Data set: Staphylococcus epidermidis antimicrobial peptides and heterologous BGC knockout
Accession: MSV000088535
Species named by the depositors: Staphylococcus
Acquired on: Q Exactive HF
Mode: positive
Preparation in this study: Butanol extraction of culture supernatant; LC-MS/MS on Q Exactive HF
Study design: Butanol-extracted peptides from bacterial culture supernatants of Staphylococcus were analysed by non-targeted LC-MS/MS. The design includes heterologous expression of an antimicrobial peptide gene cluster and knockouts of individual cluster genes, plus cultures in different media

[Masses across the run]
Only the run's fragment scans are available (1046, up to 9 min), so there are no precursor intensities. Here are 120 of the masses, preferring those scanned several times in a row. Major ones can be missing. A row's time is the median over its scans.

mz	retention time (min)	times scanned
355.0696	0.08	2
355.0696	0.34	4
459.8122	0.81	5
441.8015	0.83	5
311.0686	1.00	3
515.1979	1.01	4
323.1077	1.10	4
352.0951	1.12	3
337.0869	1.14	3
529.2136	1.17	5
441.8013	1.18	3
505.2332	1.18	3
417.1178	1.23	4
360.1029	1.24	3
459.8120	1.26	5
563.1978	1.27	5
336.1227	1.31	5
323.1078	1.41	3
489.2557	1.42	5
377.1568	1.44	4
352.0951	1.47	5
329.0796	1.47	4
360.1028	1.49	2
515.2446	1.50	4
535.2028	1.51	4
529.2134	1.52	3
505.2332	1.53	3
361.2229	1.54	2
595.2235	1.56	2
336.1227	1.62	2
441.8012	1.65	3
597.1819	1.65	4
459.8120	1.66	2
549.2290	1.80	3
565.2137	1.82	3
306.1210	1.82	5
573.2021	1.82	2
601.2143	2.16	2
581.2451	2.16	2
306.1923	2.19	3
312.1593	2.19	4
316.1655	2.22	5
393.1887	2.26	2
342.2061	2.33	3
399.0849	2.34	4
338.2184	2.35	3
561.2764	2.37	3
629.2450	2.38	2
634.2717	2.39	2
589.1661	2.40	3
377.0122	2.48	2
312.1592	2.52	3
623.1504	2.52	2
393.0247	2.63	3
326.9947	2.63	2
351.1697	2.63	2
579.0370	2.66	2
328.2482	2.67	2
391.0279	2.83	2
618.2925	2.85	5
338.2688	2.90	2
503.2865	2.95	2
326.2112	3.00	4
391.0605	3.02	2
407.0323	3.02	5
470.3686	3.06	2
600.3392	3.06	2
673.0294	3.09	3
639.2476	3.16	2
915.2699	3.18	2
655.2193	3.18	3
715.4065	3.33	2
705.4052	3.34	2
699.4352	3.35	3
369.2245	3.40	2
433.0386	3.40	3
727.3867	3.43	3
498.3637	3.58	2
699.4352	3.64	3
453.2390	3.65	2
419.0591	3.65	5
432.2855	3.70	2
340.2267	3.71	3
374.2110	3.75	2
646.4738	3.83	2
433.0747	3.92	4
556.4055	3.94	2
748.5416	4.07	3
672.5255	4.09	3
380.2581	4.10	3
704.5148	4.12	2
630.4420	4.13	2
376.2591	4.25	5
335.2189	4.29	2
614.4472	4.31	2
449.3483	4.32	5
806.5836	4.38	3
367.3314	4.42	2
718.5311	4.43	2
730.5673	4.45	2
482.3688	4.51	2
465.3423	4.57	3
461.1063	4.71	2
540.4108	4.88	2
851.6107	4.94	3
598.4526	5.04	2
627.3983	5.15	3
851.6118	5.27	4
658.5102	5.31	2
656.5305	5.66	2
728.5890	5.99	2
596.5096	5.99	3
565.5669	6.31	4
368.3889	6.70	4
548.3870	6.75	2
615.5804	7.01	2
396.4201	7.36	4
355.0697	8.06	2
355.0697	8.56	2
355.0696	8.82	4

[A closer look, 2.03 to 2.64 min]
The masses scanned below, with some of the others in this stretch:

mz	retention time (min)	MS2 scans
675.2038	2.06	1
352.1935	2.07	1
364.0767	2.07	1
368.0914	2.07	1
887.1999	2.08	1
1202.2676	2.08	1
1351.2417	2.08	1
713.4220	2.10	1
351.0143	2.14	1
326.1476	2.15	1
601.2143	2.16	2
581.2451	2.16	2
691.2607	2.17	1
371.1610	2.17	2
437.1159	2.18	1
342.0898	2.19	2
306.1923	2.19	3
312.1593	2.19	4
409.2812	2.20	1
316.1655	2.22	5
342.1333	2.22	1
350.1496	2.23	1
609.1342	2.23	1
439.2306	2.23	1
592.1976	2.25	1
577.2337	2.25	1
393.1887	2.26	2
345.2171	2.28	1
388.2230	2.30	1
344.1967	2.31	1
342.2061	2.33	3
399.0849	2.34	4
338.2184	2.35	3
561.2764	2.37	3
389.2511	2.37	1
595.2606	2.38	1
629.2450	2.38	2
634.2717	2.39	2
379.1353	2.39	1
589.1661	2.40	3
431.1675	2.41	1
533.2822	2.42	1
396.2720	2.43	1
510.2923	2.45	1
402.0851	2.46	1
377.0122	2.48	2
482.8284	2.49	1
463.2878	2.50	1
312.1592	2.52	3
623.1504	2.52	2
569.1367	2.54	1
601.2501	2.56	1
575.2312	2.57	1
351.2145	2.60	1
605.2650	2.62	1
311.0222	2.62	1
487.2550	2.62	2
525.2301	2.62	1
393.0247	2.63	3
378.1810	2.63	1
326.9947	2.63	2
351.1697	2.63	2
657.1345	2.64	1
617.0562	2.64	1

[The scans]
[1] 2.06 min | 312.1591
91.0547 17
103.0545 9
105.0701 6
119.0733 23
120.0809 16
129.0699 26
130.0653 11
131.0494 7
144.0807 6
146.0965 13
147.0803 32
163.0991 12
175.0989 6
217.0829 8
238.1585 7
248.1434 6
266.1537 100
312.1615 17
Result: Ion C19H22NO3+, likely [M+H]+ of C19H21NO3; structure open. Confidence 0.99.
Peak formulas, by exact mass: 91.0547: C7H7+; 103.0545: C8H7+; 105.0701: C8H9+; 119.0733: C8H9N+•; 120.0809: C8H10N+ (C11H12O3 lost); 129.0699: C10H9+ (C9H13NO3 lost); 130.0653: C9H8N+ (C10H14O3 lost); 131.0494: C9H7O+ (C10H15NO2 lost); 144.0807: C10H10N+ (C9H12O3 lost); 146.0965: C10H12N+ (C9H10O3 lost); 147.0803: C10H11O+ (C9H11NO2 lost); 163.0991: C10H13NO+•; 248.1434: C18H18N+ (CH2O2 + H2O lost); 266.1537: C18H20NO+ (CH2O2 lost); 312.1615: C19H22NO3+ (precursor)

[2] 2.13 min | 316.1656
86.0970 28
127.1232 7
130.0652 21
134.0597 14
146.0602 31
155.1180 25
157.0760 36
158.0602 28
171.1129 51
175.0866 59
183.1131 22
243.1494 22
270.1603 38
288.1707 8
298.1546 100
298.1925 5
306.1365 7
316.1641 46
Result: C17H21N3O3, [M+H]+, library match (level 2). SMILES CC(C)CC1NC(=O)C2CC3(O)c4ccccc4NC3N2C1=O A positional isomer or stereoisomer could give the same spectrum. Compound class: Organoheterocyclic compounds / Indoles and derivatives.
Peak formulas, by exact mass: 86.0970: C5H12N+; 127.1232: C7H15N2+ (C10H7NO3 lost); 130.0652: C9H8N+ (C8H14N2O3 lost); 134.0597: C8H8NO+ (C9H14N2O2 lost); 146.0602: C9H8NO+ (C8H14N2O2 lost); 155.1180: C8H15N2O+ (C9H7NO2 lost); 157.0760: C10H9N2+ (C7H13NO3 lost); 158.0602: C10H8NO+ (C7H14N2O2 lost); 171.1129: C8H15N2O2+ (C9H7NO lost); 175.0866: C10H11N2O+ (C7H11NO2 lost); 183.1131: C9H15N2O2+ (C8H7NO lost); 243.1494: C15H19N2O+ (C2H3NO2 lost); 270.1603: C16H20N3O+ (CH2O2 lost); 288.1707: C16H22N3O2+ (CO lost); 316.1641: C17H22N3O3+ (precursor)

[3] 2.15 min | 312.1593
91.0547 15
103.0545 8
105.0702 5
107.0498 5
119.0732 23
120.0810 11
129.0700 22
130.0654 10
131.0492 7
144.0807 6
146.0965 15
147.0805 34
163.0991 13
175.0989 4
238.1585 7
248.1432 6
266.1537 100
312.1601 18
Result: Ion C19H22NO3+, likely [M+H]+ of C19H21NO3; structure open. Confidence 0.99.
Peak formulas, by exact mass: 91.0547: C7H7+; 103.0545: C8H7+; 105.0702: C8H9+; 107.0498: C7H7O+; 119.0732: C8H9N+•; 120.0810: C8H10N+ (C11H12O3 lost); 129.0700: C10H9+ (C9H13NO3 lost); 130.0654: C9H8N+ (C10H14O3 lost); 131.0492: C9H7O+ (C10H15NO2 lost); 144.0807: C10H10N+ (C9H12O3 lost); 146.0965: C10H12N+ (C9H10O3 lost); 147.0805: C10H11O+ (C9H11NO2 lost); 163.0991: C10H13NO+•; 248.1432: C18H18N+ (CH2O2 + H2O lost); 266.1537: C18H20NO+ (CH2O2 lost); 312.1601: C19H22NO3+ (precursor)

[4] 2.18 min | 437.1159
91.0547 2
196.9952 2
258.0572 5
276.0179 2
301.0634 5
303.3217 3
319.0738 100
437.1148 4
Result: Ranked ion formulas (unconfirmed): C15H25N4O7S2+, score 0.14.

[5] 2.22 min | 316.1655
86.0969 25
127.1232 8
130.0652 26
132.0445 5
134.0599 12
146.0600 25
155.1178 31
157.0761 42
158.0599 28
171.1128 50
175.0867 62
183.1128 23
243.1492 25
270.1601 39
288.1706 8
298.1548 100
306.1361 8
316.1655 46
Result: C17H21N3O3, [M+H]+, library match (level 2). SMILES CC(C)CC1NC(=O)C2CC3(O)c4ccccc4NC3N2C1=O Regioisomers cannot be ruled out by MS2. (Organoheterocyclic compounds / Indoles and derivatives).
Peak formulas, by exact mass: 86.0969: C5H12N+; 127.1232: C7H15N2+ (C10H7NO3 lost); 130.0652: C9H8N+ (C8H14N2O3 lost); 132.0445: C8H6NO+ (C9H16N2O2 lost); 134.0599: C8H8NO+ (C9H14N2O2 lost); 146.0600: C9H8NO+ (C8H14N2O2 lost); 155.1178: C8H15N2O+ (C9H7NO2 lost); 157.0761: C10H9N2+ (C7H13NO3 lost); 158.0599: C10H8NO+ (C7H14N2O2 lost); 171.1128: C8H15N2O2+ (C9H7NO lost); 175.0867: C10H11N2O+ (C7H11NO2 lost); 183.1128: C9H15N2O2+ (C8H7NO lost); 243.1492: C15H19N2O+ (C2H3NO2 lost); 270.1601: C16H20N3O+ (CH2O2 lost); 288.1706: C16H22N3O2+ (CO lost); 298.1548: C17H20N3O2+ (H2O lost); 316.1655: C17H22N3O3+ (precursor)

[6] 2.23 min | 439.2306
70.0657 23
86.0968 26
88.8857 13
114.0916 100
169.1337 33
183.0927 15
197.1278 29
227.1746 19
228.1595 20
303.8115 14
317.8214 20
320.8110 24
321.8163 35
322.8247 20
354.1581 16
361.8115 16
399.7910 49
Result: Small ions: 169.1337 C9H17N2O+, 114.0916 C6H12NO+, 86.0968 C5H12N+, 70.0657 C4H8N+. Often a marker: 86.0968 (leucine or isoleucine immonium), 70.0657 (proline immonium); isomers are possible.

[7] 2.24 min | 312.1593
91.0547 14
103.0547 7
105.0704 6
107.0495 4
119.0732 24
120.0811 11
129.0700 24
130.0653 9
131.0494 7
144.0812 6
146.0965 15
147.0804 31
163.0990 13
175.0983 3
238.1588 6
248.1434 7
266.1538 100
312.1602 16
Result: Ion C19H22NO3+, likely [M+H]+ of C19H21NO3; structure open. Confidence 0.99.
Peak formulas, by exact mass: 91.0547: C7H7+; 103.0547: C8H7+; 105.0704: C8H9+; 107.0495: C7H7O+; 119.0732: C8H9N+•; 120.0811: C8H10N+ (C11H12O3 lost); 129.0700: C10H9+ (C9H13NO3 lost); 130.0653: C9H8N+ (C10H14O3 lost); 131.0494: C9H7O+ (C10H15NO2 lost); 144.0812: C10H10N+ (C9H12O3 lost); 146.0965: C10H12N+ (C9H10O3 lost); 147.0804: C10H11O+ (C9H11NO2 lost); 163.0990: C10H13NO+•; 238.1588: C17H20N+ (C2H2O3 lost); 248.1434: C18H18N+ (CH2O2 + H2O lost); 266.1538: C18H20NO+ (CH2O2 lost); 312.1602: C19H22NO3+ (precursor)

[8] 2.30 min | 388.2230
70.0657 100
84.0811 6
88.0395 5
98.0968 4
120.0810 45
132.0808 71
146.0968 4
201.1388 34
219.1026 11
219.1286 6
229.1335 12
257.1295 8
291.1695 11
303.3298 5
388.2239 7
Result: Best ion formula, uncertain: C21H30N3O4+. Confidence 0.77. Likely class: Carboxylic acids and derivatives.
Peak formulas, by exact mass: 70.0657: C4H8N+; 84.0811: C5H10N+; 88.0395: C3H6NO2+; 98.0968: C6H12N+; 120.0810: C8H10N+; 132.0808: C9H10N+; 201.1388: C13H17N2+ (C8H13NO4 lost); 219.1026: C13H15O3+ (C8H15N3O lost); 229.1335: C14H17N2O+ (C7H13NO3 lost); 257.1295: C15H17N2O2+ (C6H13NO2 lost); 388.2239: C21H30N3O4+ (precursor)

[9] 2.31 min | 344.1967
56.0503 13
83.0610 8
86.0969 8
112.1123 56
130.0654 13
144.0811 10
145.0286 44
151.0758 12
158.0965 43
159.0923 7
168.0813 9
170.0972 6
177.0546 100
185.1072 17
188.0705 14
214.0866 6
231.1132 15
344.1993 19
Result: Ion C19H26N3O3+, likely [M+H]+ of C19H25N3O3; structure open. Confidence 0.87.
Peak formulas, by exact mass: 56.0503: C3H6N+; 83.0610: C4H7N2+; 86.0969: C5H12N+; 112.1123: C7H14N+; 130.0654: C9H8N+; 144.0811: C10H10N+; 145.0286: C9H5O2+ (C10H21N3O lost); 151.0758: C9H11O2+ (C10H15N3O lost); 158.0965: C11H12N+ (C8H14N2O3 lost); 159.0923: C10H11N2+ (C9H15NO3 lost); 168.0813: C12H10N+ (C7H16N2O3 lost); 170.0972: C12H12N+ (C7H14N2O3 lost); 177.0546: C10H9O3+ (C9H17N3 lost); 185.1072: C12H13N2+ (C7H13NO3 lost); 188.0705: C11H10NO2+ (C8H16N2O lost); 214.0866: C13H12NO2+ (C6H14N2O lost); 231.1132: C13H15N2O2+ (C6H11NO lost); 344.1993: C19H26N3O3+ (precursor)

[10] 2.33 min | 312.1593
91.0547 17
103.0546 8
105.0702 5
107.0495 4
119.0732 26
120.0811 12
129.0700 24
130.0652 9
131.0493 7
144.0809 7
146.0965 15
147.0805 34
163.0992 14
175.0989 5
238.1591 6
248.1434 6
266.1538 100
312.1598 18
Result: Ion C19H22NO3+, likely [M+H]+ of C19H21NO3; structure open. Confidence 0.99.
Peak formulas, by exact mass: 91.0547: C7H7+; 103.0546: C8H7+; 105.0702: C8H9+; 119.0732: C8H9N+•; 120.0811: C8H10N+ (C11H12O3 lost); 129.0700: C10H9+ (C9H13NO3 lost); 130.0652: C9H8N+ (C10H14O3 lost); 131.0493: C9H7O+ (C10H15NO2 lost); 144.0809: C10H10N+ (C9H12O3 lost); 146.0965: C10H12N+ (C9H10O3 lost); 147.0805: C10H11O+ (C9H11NO2 lost); 163.0992: C10H13NO+•; 238.1591: C17H20N+ (C2H2O3 lost); 248.1434: C18H18N+ (CH2O2 + H2O lost); 266.1538: C18H20NO+ (CH2O2 lost); 312.1598: C19H22NO3+ (precursor)

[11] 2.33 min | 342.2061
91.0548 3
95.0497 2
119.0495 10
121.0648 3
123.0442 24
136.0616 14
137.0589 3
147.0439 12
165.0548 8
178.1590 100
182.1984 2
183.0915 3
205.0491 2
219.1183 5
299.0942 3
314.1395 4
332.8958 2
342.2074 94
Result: Ion formula C21H28NO3+; adduct and structure open. Confidence 0.98. Likely class: Phenylpropanoic acids.
Peak formulas, by exact mass: 119.0495: C8H7O+; 123.0442: C7H7O2+; 147.0439: C9H7O2+ (C12H21NO lost); 165.0548: C9H9O3+ (C12H19N lost); 178.1590: C12H20N+ (C9H8O3 lost); 342.2074: C21H28NO3+ (precursor)

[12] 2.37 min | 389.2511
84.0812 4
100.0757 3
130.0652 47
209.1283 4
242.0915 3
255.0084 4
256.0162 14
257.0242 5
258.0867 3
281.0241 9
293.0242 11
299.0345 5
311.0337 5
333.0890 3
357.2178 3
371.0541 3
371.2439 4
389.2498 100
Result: Small ions: 130.0652 C9H8N+, 100.0757 C5H10NO+, 84.0812 C5H10N+. Often a marker: 130.0652 (indole methylene); isomers are possible.

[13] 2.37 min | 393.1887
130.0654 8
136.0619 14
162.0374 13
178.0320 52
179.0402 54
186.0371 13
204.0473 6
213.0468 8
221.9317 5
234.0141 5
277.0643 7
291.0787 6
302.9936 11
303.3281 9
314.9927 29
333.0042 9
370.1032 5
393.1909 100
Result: Small ions: 136.0619 C5H6N5+, 130.0654 C9H8N+. Often a marker: 136.0619 (protonated adenine); isomers are possible.

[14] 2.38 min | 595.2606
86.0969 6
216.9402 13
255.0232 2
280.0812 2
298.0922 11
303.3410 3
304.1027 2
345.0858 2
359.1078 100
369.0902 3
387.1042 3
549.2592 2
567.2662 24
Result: Mass differences fit CO to 567.2662. Small ions: 86.0969 C5H12N+.

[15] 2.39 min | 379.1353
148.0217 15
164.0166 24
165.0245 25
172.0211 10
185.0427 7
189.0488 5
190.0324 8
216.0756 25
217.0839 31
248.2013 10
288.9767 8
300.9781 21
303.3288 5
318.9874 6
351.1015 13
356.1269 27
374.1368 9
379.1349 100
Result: Mass differences fit C6H10O5 to 217.0839.

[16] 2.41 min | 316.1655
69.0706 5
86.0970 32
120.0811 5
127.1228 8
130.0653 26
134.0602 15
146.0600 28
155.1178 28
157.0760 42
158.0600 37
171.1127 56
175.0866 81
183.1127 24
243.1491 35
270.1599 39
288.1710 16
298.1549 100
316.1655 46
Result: C17H21N3O3, [M+H]+, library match (level 2). SMILES CC(C)CC1NC(=O)C2CC3(O)c4ccccc4NC3N2C1=O Isomers are not excluded. Class: Organoheterocyclic compounds / Indoles and derivatives.
Peak formulas, by exact mass: 86.0970: C5H12N+; 120.0811: C8H10N+ (C9H12N2O3 lost); 127.1228: C7H15N2+ (C10H7NO3 lost); 130.0653: C9H8N+ (C8H14N2O3 lost); 134.0602: C8H8NO+ (C9H14N2O2 lost); 146.0600: C9H8NO+ (C8H14N2O2 lost); 155.1178: C8H15N2O+ (C9H7NO2 lost); 157.0760: C10H9N2+ (C7H13NO3 lost); 158.0600: C10H8NO+ (C7H14N2O2 lost); 171.1127: C8H15N2O2+ (C9H7NO lost); 175.0866: C10H11N2O+ (C7H11NO2 lost); 183.1127: C9H15N2O2+ (C8H7NO lost); 243.1491: C15H19N2O+ (C2H3NO2 lost); 270.1599: C16H20N3O+ (CH2O2 lost); 288.1710: C16H22N3O2+ (CO lost); 298.1549: C17H20N3O2+ (H2O lost); 316.1655: C17H22N3O3+ (precursor)

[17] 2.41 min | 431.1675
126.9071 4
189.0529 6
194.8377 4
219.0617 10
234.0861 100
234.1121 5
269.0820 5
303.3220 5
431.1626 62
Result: No confident match or formula.

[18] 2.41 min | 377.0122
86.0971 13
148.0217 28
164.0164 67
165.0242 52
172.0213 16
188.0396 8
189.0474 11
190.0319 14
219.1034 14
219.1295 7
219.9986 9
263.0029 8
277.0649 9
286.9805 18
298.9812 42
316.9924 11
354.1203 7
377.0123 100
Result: Mass differences fit C2H4O2 to 316.9924. Small ions: 86.0971 C5H12N+. Often a marker: 86.0971 (leucine or isoleucine immonium); isomers are possible.

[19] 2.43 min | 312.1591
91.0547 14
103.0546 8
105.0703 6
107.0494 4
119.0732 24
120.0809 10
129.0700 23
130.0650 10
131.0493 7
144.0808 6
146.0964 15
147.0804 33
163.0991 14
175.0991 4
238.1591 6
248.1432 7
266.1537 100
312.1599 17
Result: Ion C19H22NO3+, likely [M+H]+ of C19H21NO3; structure open. Confidence 0.99.
Peak formulas, by exact mass: 91.0547: C7H7+; 103.0546: C8H7+; 105.0703: C8H9+; 119.0732: C8H9N+•; 120.0809: C8H10N+ (C11H12O3 lost); 129.0700: C10H9+ (C9H13NO3 lost); 130.0650: C9H8N+ (C10H14O3 lost); 131.0493: C9H7O+ (C10H15NO2 lost); 144.0808: C10H10N+ (C9H12O3 lost); 146.0964: C10H12N+ (C9H10O3 lost); 147.0804: C10H11O+ (C9H11NO2 lost); 163.0991: C10H13NO+•; 238.1591: C17H20N+ (C2H2O3 lost); 248.1432: C18H18N+ (CH2O2 + H2O lost); 266.1537: C18H20NO+ (CH2O2 lost); 312.1599: C19H22NO3+ (precursor)

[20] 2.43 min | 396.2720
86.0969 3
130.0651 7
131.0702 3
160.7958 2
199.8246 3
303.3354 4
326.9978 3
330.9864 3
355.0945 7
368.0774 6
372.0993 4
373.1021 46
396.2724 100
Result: Small ions: 130.0651 C9H8N+, 86.0969 C5H12N+.

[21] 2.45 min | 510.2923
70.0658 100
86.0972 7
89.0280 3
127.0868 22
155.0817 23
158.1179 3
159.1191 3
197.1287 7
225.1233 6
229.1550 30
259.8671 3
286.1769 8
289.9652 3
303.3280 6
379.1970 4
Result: Ion C24H40N5O7+, likely [M+H]+ of C24H39N5O7; structure open. Confidence 0.99. Likely class: Polypeptides.
Peak formulas, by exact mass: 70.0658: C4H8N+; 86.0972: C5H12N+; 127.0868: C6H11N2O+; 155.0817: C7H11N2O2+; 197.1287: C10H17N2O2+; 225.1233: C11H17N2O3+; 229.1550: C11H21N2O3+; 286.1769: C13H24N3O4+

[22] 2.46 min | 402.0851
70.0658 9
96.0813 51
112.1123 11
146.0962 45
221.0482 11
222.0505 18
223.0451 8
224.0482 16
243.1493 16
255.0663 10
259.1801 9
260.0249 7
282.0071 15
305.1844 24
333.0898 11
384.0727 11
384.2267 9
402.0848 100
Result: Small ions: 112.1123 C7H14N+, 96.0813 C6H10N+, 70.0658 C4H8N+. Often a marker: 70.0658 (proline immonium); isomers are possible.

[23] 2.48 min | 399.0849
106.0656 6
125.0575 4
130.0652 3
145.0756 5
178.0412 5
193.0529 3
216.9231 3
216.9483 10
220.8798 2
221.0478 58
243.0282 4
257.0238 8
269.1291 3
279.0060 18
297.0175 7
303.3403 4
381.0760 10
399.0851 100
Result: Best ion formula, uncertain: C16H22Cl2N2NaO4+. Confidence 0.71.
Peak formulas, by exact mass: 106.0656: C7H8N+; 125.0575: C5H10NaO2+; 130.0652: C9H8N+; 145.0756: C9H9N2+; 193.0529: C10H10ClN2+; 279.0060: C11H10Cl2N2NaO+ (C5H12O3 lost); 297.0175: C11H12Cl2N2NaO2+ (C5H10O2 lost); 381.0760: C16H20Cl2N2NaO3+ (H2O lost); 399.0851: C16H22Cl2N2NaO4+ (precursor)

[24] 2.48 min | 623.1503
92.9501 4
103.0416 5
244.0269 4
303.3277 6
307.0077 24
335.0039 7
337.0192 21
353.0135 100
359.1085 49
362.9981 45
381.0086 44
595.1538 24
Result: Ion C23H32FN4O11S2+; neutral C23H31FN4O11S2, RDBE 10; structure open.
Peak formulas, by exact mass: 244.0269: C10H11FNOS2+; 362.9981: C8H12FN2O9S2+; 595.1538: C22H32FN4O10S2+ (CO lost)

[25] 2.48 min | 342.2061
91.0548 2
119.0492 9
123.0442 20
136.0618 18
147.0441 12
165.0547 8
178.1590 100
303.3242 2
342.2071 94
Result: Ion formula C21H28NO3+; adduct and structure open. Confidence 0.98. Likely class: Phenylpropanoic acids.
Peak formulas, by exact mass: 119.0492: C8H7O+; 123.0442: C7H7O2+; 147.0441: C9H7O2+ (C12H21NO lost); 165.0547: C9H9O3+ (C12H19N lost); 178.1590: C12H20N+ (C9H8O3 lost); 342.2071: C21H28NO3+ (precursor)

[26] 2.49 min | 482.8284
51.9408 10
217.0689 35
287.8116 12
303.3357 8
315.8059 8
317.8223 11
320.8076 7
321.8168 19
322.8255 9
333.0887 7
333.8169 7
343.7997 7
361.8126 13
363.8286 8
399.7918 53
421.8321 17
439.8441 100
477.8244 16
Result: Reads as inorganic or metal-containing ion. Confidence 0.80.

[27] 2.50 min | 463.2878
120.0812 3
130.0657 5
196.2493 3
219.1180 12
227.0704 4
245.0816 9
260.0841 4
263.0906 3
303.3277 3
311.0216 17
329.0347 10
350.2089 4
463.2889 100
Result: Small ions: 130.0657 C9H8N+, 120.0812 C8H10N+. Often a marker: 130.0657 (indole methylene), 120.0812 (phenylalanine immonium); isomers are possible.

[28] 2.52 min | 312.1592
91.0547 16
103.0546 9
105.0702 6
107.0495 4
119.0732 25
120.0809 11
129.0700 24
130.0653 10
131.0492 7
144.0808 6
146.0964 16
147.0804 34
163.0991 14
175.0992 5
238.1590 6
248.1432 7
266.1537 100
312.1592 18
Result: Ion C19H22NO3+, likely [M+H]+ of C19H21NO3; structure open. Confidence 0.99.
Peak formulas, by exact mass: 91.0547: C7H7+; 103.0546: C8H7+; 105.0702: C8H9+; 119.0732: C8H9N+•; 120.0809: C8H10N+ (C11H12O3 lost); 129.0700: C10H9+ (C9H13NO3 lost); 130.0653: C9H8N+ (C10H14O3 lost); 131.0492: C9H7O+ (C10H15NO2 lost); 144.0808: C10H10N+ (C9H12O3 lost); 146.0964: C10H12N+ (C9H10O3 lost); 147.0804: C10H11O+ (C9H11NO2 lost); 163.0991: C10H13NO+•; 238.1590: C17H20N+ (C2H2O3 lost); 248.1432: C18H18N+ (CH2O2 + H2O lost); 266.1537: C18H20NO+ (CH2O2 lost); 312.1592: C19H22NO3+ (precursor)

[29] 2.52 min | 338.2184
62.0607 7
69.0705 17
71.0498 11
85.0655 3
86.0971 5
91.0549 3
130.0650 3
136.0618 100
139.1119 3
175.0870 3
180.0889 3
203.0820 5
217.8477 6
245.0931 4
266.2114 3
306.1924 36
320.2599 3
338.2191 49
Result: Ranked ion formulas (unconfirmed): C16H28N5O3+, score 0.58. Top candidate: [M+H]+ of C16H27N5O3. Under C16H28N5O3+: peaks explained: 306.1924 C15H24N5O2+, 136.0618 C5H6N5+, 86.0971 C5H12N+, 71.0498 C4H7O+, 69.0705 C5H9+, 62.0607 C2H8NO+. Mass differences fit CH4O to 306.1924.

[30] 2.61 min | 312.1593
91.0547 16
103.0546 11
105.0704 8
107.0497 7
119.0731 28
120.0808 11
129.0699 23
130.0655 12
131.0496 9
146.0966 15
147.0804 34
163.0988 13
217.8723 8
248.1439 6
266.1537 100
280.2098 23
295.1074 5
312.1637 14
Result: Ion C19H22NO3+, likely [M+H]+ of C19H21NO3; structure open. Confidence 0.98.
Peak formulas, by exact mass: 91.0547: C7H7+; 103.0546: C8H7+; 105.0704: C8H9+; 107.0497: C7H7O+; 119.0731: C8H9N+•; 120.0808: C8H10N+ (C11H12O3 lost); 129.0699: C10H9+ (C9H13NO3 lost); 130.0655: C9H8N+ (C10H14O3 lost); 131.0496: C9H7O+ (C10H15NO2 lost); 146.0966: C10H12N+ (C9H10O3 lost); 147.0804: C10H11O+ (C9H11NO2 lost); 163.0988: C10H13NO+•; 248.1439: C18H18N+ (CH2O2 + H2O lost); 266.1537: C18H20NO+ (CH2O2 lost); 312.1637: C19H22NO3+ (precursor)

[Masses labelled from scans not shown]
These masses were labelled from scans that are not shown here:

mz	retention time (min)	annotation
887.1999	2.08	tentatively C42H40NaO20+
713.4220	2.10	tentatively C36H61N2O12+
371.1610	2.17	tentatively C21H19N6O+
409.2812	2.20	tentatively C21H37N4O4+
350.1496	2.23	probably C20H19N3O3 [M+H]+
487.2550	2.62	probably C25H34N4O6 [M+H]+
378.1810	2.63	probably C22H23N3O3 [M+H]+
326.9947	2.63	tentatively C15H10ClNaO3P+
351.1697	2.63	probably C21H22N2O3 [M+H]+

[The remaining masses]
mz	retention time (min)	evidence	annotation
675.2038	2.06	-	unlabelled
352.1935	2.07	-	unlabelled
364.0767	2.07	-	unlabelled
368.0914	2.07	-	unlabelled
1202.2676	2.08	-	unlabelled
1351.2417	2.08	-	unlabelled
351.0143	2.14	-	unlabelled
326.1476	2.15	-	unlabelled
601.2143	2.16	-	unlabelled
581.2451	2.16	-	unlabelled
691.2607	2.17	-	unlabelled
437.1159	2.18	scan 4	unlabelled
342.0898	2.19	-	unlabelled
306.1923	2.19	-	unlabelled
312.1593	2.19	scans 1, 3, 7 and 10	probably C19H21NO3 [M+H]+
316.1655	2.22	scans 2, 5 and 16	putatively CC(C)CC1NC(=O)C2CC3(O)c4ccccc4NC3N2C1=O or an isomer, C17H21N3O3 [M+H]+
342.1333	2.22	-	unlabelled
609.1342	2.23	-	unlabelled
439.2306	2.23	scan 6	unlabelled
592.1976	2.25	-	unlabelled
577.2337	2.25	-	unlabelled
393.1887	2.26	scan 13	unlabelled
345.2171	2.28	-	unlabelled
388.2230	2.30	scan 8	tentatively C21H30N3O4+
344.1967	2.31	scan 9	probably C19H25N3O3 [M+H]+
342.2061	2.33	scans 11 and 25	C21H28NO3+
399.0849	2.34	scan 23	tentatively C16H22Cl2N2NaO4+
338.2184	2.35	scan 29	unlabelled
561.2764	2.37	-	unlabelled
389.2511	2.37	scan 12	unlabelled
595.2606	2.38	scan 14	unlabelled
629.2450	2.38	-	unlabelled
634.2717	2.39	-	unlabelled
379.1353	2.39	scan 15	unlabelled
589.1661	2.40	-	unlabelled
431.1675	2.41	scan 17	unlabelled
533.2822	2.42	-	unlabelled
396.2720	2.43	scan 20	unlabelled
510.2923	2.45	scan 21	probably C24H39N5O7 [M+H]+
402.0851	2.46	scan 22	unlabelled
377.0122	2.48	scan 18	unlabelled
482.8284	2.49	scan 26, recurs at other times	probably an inorganic or metal-containing ion (perhaps background, or a peak's tail)
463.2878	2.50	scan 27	unlabelled
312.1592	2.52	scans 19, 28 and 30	probably C19H21NO3 [M+H]+
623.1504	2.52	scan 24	C23H32FN4O11S2+
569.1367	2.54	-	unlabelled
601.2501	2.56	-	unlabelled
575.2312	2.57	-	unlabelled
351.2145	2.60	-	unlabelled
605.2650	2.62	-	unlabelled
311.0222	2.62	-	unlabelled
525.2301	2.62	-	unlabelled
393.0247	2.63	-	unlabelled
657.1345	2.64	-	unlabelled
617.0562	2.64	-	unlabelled